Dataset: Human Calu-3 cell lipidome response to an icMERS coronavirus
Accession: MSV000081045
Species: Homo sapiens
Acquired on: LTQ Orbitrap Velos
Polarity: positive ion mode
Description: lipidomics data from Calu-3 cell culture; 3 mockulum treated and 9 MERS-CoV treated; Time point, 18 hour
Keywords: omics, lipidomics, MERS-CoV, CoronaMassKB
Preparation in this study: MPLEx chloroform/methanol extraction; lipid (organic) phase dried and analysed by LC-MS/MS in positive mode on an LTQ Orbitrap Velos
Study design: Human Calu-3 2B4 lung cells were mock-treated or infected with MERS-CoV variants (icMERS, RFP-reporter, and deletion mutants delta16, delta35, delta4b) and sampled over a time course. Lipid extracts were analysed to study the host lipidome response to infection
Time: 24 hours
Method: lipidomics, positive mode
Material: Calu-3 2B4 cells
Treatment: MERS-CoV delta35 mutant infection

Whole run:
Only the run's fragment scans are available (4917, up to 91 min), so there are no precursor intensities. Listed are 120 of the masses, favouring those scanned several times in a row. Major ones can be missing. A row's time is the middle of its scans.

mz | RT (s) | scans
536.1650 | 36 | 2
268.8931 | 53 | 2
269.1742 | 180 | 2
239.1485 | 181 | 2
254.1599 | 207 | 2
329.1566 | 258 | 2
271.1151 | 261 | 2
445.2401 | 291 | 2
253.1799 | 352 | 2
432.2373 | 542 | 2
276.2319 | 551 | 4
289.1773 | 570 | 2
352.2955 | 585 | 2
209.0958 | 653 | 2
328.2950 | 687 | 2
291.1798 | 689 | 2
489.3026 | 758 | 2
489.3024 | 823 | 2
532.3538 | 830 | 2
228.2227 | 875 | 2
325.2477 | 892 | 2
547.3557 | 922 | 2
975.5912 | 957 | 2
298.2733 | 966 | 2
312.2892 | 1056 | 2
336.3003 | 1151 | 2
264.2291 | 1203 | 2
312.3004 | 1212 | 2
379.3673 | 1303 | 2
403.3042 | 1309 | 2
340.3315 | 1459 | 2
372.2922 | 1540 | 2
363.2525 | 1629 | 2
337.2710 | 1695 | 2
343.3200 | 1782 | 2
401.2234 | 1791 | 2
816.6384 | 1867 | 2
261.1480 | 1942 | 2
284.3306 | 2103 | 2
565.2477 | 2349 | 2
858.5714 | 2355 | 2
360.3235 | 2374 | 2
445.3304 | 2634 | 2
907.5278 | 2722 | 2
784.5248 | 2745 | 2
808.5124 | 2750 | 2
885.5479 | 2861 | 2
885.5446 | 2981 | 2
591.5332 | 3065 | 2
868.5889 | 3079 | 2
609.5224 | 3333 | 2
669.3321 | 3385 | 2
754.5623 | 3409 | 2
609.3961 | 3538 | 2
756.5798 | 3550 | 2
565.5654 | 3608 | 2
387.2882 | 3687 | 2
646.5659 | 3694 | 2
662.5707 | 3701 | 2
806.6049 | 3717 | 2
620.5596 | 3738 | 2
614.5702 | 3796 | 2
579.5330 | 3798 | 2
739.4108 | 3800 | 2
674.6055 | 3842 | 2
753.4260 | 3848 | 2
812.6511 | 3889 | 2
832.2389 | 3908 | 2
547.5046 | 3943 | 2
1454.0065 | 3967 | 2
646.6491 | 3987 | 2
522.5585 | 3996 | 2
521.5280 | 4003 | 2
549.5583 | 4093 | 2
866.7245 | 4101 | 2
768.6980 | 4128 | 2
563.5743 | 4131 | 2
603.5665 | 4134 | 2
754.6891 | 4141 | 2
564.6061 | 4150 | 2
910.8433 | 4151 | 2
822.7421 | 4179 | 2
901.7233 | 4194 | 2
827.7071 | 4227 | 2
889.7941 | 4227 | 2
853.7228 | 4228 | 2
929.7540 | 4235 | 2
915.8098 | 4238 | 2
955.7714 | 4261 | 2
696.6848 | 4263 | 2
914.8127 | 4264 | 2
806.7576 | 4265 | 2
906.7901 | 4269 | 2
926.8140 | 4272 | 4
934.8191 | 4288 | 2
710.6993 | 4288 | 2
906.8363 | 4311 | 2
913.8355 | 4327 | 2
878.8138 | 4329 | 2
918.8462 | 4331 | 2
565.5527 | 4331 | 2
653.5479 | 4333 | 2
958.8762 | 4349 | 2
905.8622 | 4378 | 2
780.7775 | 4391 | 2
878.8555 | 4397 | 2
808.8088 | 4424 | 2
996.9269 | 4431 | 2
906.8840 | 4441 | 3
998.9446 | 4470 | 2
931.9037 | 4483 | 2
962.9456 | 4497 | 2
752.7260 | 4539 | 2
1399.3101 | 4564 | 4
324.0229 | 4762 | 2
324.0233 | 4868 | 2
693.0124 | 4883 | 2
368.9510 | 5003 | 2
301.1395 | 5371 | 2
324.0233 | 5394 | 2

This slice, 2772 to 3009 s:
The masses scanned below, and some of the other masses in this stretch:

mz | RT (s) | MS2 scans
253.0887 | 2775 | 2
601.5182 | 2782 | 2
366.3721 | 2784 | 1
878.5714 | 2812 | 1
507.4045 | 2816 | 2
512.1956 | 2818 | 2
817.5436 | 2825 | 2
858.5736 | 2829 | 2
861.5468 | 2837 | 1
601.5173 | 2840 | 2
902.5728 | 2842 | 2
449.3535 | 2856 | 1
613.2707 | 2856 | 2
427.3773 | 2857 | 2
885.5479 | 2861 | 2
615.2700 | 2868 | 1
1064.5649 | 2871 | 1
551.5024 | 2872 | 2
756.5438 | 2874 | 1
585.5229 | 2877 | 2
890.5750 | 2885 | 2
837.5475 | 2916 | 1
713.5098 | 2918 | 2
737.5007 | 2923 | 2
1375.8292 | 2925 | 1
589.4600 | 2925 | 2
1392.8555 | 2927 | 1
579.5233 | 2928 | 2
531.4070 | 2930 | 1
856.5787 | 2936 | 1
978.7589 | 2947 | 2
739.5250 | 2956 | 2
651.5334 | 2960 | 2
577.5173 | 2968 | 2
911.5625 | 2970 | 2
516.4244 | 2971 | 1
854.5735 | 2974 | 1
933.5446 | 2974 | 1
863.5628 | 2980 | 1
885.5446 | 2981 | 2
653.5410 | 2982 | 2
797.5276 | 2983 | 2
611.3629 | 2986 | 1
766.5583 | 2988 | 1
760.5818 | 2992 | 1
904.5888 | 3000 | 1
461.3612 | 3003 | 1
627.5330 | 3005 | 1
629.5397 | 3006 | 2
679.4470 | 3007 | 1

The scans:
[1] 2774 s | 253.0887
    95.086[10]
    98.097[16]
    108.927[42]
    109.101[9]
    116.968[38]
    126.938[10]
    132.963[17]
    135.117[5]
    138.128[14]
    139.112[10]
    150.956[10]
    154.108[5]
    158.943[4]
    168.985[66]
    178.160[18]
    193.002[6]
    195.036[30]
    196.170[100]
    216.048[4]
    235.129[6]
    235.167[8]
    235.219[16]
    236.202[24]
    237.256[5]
By mass alone: 139.112 C9H15O+, 135.117 C10H15+, 109.101 C8H13+, 95.086 C7H11+. No formula scored well. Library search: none.

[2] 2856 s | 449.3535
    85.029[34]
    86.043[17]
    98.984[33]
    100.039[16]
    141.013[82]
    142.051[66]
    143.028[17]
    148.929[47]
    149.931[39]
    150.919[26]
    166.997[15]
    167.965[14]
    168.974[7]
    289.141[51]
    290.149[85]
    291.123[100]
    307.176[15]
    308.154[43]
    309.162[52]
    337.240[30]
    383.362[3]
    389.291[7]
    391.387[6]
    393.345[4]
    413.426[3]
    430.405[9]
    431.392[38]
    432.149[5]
By mass alone: 100.039 C4H6NO2+, 85.029 C4H5O2+. No formula scored well. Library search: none.

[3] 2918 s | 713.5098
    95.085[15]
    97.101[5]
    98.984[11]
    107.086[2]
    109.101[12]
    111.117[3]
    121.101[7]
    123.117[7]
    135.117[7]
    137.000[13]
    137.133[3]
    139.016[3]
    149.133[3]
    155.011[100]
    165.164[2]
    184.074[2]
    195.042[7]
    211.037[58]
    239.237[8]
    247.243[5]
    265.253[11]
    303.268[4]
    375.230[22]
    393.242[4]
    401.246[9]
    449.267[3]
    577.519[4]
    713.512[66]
Tentatively the lipid PA 37:3 (C40H73O8P, [M+H]+).
Annotated peaks:
95.085 C7H11+
97.101 C7H13+
98.984 H4O4P+
109.101 C8H13+
121.101 C9H13+
123.117 C9H15+
135.117 C10H15+
137.000 C3H6O4P+
155.011 C3H8O5P+
195.042 C6H12O5P+
211.037 C6H12O6P+
239.237 C16H31O+
247.243 C18H31+
265.253 C18H33O+
375.230 C19H36O5P+
401.246 C21H38O5P+
713.512 C40H74O8P+ (precursor)

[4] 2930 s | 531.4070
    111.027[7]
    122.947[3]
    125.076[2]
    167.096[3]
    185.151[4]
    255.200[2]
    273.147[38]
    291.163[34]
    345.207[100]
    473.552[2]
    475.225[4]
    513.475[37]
Best ion formula, uncertain: C30H59O5S+. This scan alone may not settle the call.

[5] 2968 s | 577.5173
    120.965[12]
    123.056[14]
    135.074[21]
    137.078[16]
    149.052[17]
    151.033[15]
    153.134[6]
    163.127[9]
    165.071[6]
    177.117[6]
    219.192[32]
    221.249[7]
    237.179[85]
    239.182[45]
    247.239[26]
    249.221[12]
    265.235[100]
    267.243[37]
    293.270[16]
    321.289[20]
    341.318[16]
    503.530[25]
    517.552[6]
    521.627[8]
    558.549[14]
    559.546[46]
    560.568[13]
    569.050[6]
The ion is C37H69O4+. This scan alone may not settle the call. Some main peaks are unassigned, so the spectrum may be mixed.

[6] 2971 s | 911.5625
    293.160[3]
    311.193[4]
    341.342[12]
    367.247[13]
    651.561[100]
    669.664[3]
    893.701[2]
Likely the lipid PI 38:3 (C47H85O13P, [M+Na]+). This scan alone may not settle the call.
Annotated peaks:
341.342 C22H45O2+
367.247 C19H36NaO5+

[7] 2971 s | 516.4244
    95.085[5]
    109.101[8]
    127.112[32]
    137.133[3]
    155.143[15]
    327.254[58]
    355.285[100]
Likely formula C29H54O6 ([M+NH4]+, ion C29H58NO6+). Likely class: Glycerolipids.
Annotated peaks:
95.085 C7H11+
109.101 C8H13+
127.112 C8H15O+
155.143 C10H19O+
327.254 C19H35O4+
355.285 C21H39O4+

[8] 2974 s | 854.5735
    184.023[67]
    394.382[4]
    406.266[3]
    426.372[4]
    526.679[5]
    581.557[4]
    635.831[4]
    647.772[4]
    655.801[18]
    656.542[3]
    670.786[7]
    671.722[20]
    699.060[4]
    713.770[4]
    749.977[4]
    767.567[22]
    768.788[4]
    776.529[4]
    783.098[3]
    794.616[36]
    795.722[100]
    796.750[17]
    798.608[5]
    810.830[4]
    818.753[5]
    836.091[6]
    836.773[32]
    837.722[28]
Best ion formula, uncertain: C43H85NO13P+. This scan alone may not settle the call. Some main peaks are unassigned, so the spectrum may be mixed.

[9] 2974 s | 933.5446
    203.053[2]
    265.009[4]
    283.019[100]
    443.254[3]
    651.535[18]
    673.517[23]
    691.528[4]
Comes out with scan 6, and together they fit one molecule, C47H85O13P, as [M+Na]+ there and [M+2Na-H]+ here. Going by this scan only: [M+Na]+ of PI 40:6, C49H83O13P.
Annotated peaks:
265.009 C6H11NaO8P+
283.019 C6H13NaO9P+

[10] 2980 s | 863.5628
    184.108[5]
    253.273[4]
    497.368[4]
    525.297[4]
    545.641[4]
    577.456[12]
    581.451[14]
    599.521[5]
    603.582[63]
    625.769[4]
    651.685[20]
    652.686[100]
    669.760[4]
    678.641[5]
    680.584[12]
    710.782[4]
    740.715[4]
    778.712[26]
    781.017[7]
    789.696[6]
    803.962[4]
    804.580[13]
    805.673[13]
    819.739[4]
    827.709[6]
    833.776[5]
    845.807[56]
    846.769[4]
The ion is C45H84O13P+. Another ion of the same compound would help confirm this. Some main peaks are unassigned, so the spectrum may be mixed.

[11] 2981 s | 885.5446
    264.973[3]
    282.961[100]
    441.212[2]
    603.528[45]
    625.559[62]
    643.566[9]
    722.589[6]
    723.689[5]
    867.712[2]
Likely formula C45H83O13P ([M+Na]+, ion C45H83NaO13P+). This scan alone may not settle the call.
Annotated peaks:
625.559 C42H73O3+

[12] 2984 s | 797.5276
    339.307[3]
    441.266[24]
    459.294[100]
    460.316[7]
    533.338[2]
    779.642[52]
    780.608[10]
Best ion formula, uncertain: C42H79NaO10P+.

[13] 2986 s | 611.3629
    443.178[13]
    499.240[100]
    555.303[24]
Best ion formula, uncertain: C40H52O3P+. Likely class: Benzene and substituted derivatives.
Candidates for C40H51O3P [M+H]+, with the chance of each:
10% CC(C)(C)c1ccc(OP(Oc2ccc(-c3ccccc3)cc2)Oc2ccc(C(C)(C)C)cc2C(C)(C)C)c(C(C)(C)C)c1 (in silico)
90% none of these
Annotated peaks:
443.178 C28H28O3P+
499.240 C32H36O3P+
555.303 C36H44O3P+ (C4H8 lost)

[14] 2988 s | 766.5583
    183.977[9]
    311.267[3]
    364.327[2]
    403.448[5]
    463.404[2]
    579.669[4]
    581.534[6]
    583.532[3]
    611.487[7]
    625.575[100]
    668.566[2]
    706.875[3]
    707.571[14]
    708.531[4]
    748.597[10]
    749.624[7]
Best ion formula, uncertain: C40H81NO10P+.
Annotated peaks:
611.487 C36H67O7+
625.575 C39H77O5+

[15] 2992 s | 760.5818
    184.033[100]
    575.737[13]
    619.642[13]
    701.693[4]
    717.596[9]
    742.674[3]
Best ion formula, uncertain: C42H83NO8P+. This scan alone may not settle the call.

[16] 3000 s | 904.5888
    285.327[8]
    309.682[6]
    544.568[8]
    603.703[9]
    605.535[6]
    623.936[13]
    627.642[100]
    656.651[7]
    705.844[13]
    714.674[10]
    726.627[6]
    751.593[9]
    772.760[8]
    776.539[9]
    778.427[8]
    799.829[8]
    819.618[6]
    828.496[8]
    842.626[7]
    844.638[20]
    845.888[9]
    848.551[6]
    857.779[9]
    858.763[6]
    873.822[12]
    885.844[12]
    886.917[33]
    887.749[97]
Tentatively the lipid PI 38:4 (C47H83O13P, [M+NH4]+). Some main peaks are unassigned, so the spectrum may be mixed.

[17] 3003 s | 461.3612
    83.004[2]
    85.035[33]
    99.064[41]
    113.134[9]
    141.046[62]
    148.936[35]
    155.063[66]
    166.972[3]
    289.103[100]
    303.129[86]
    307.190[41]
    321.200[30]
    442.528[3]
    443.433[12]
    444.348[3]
The ion is C29H49O4+. This scan alone may not settle the call. Some main peaks are unassigned, so the spectrum may be mixed.

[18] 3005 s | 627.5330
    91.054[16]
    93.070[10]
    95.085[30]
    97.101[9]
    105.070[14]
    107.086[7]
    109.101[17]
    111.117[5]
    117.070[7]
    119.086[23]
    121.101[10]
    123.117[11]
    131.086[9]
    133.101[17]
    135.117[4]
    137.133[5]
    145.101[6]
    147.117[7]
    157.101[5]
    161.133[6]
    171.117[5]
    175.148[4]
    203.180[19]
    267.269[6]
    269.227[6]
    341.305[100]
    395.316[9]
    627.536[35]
Best ion formula, uncertain: C41H71O4+.
Annotated peaks:
91.054 C7H7+
93.070 C7H9+
95.085 C7H11+
97.101 C7H13+
105.070 C8H9+
107.086 C8H11+
109.101 C8H13+
111.117 C8H15+
117.070 C9H9+
119.086 C9H11+
121.101 C9H13+
123.117 C9H15+
131.086 C10H11+
133.101 C10H13+
135.117 C10H15+
137.133 C10H17+
145.101 C11H13+
147.117 C11H15+
157.101 C12H13+
161.133 C12H17+
171.117 C13H15+
203.180 C15H23+
267.269 C18H35O+
269.227 C20H29+
341.305 C21H41O3+
395.316 C24H43O4+
627.536 C41H71O4+ (precursor)

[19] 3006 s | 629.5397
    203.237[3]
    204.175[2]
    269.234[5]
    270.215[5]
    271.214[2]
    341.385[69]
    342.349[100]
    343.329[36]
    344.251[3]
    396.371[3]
Best ion formula, uncertain: C41H71O4+. The selected precursor is its M+2 isotope peak.

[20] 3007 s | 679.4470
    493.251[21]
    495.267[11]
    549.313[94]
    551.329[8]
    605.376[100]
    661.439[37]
Losses from the precursor: H2O to 661.439. Candidate ion formulas, none certain: C42H64O5P+ 0.49; C32H63N4O11+ 0.18. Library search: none.

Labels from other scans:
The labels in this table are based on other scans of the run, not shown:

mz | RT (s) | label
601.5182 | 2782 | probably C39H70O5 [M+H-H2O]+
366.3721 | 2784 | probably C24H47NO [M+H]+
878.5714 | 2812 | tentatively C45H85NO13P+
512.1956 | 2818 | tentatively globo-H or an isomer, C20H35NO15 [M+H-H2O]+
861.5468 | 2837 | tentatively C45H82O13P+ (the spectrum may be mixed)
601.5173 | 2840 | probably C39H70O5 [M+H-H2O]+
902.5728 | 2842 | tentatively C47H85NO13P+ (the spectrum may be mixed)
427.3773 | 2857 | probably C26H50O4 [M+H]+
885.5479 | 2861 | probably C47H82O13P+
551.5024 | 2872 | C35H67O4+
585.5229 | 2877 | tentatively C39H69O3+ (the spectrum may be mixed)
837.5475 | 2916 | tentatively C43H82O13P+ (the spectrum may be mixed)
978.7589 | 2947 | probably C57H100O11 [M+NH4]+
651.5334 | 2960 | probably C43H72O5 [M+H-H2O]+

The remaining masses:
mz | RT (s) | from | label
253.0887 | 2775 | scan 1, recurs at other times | unknown (perhaps background, or a peak's tail)
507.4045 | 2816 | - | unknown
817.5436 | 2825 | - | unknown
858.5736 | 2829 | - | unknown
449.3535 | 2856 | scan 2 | unknown
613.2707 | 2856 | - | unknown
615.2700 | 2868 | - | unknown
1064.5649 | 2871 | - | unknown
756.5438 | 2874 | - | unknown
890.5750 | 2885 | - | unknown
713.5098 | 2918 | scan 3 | tentatively PA 37:3, C40H73O8P [M+H]+
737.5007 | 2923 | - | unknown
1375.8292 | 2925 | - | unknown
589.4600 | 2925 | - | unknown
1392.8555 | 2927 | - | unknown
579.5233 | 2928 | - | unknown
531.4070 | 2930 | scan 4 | tentatively C30H59O5S+
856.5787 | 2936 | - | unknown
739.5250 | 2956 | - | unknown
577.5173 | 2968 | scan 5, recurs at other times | probably C37H69O4+ (the spectrum may be mixed) (perhaps background, or a peak's tail)
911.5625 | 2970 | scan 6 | likely PI 38:3, C47H85O13P [M+Na]+
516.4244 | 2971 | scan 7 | probably C29H54O6 [M+NH4]+
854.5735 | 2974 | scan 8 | tentatively C43H85NO13P+ (the spectrum may be mixed)
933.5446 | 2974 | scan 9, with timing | PI 40:6, C49H83O13P [M+Na]+, though it may just be [M+2Na-H]+ of the molecule that gives 911.5625 (likely PI 38:3)
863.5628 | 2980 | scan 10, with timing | probably [M+H]+ of the molecule that gives 885.5446 (C45H83O13P)
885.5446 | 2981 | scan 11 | probably C45H83O13P [M+Na]+
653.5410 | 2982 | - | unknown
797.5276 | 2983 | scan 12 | tentatively C42H79NaO10P+
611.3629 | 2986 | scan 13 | tentatively C40H52O3P+
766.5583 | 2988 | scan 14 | tentatively C40H81NO10P+
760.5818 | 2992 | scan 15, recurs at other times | tentatively C42H83NO8P+ (perhaps background, or a peak's tail)
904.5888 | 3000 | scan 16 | tentatively PI 38:4, C47H83O13P [M+NH4]+ (the spectrum may be mixed)
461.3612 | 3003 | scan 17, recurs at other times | probably C29H49O4+ (the spectrum may be mixed) (perhaps background, or a peak's tail)
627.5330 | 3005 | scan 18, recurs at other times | tentatively C41H71O4+ (perhaps background, or a peak's tail)
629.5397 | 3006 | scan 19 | perhaps an isotope peak of C41H71O4+
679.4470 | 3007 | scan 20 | unknown

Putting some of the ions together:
- At 2981 s, 2 masses probably come from one molecule, C45H83O13P: 885.5446 [M+Na]+ and 863.5628 [M+H]+.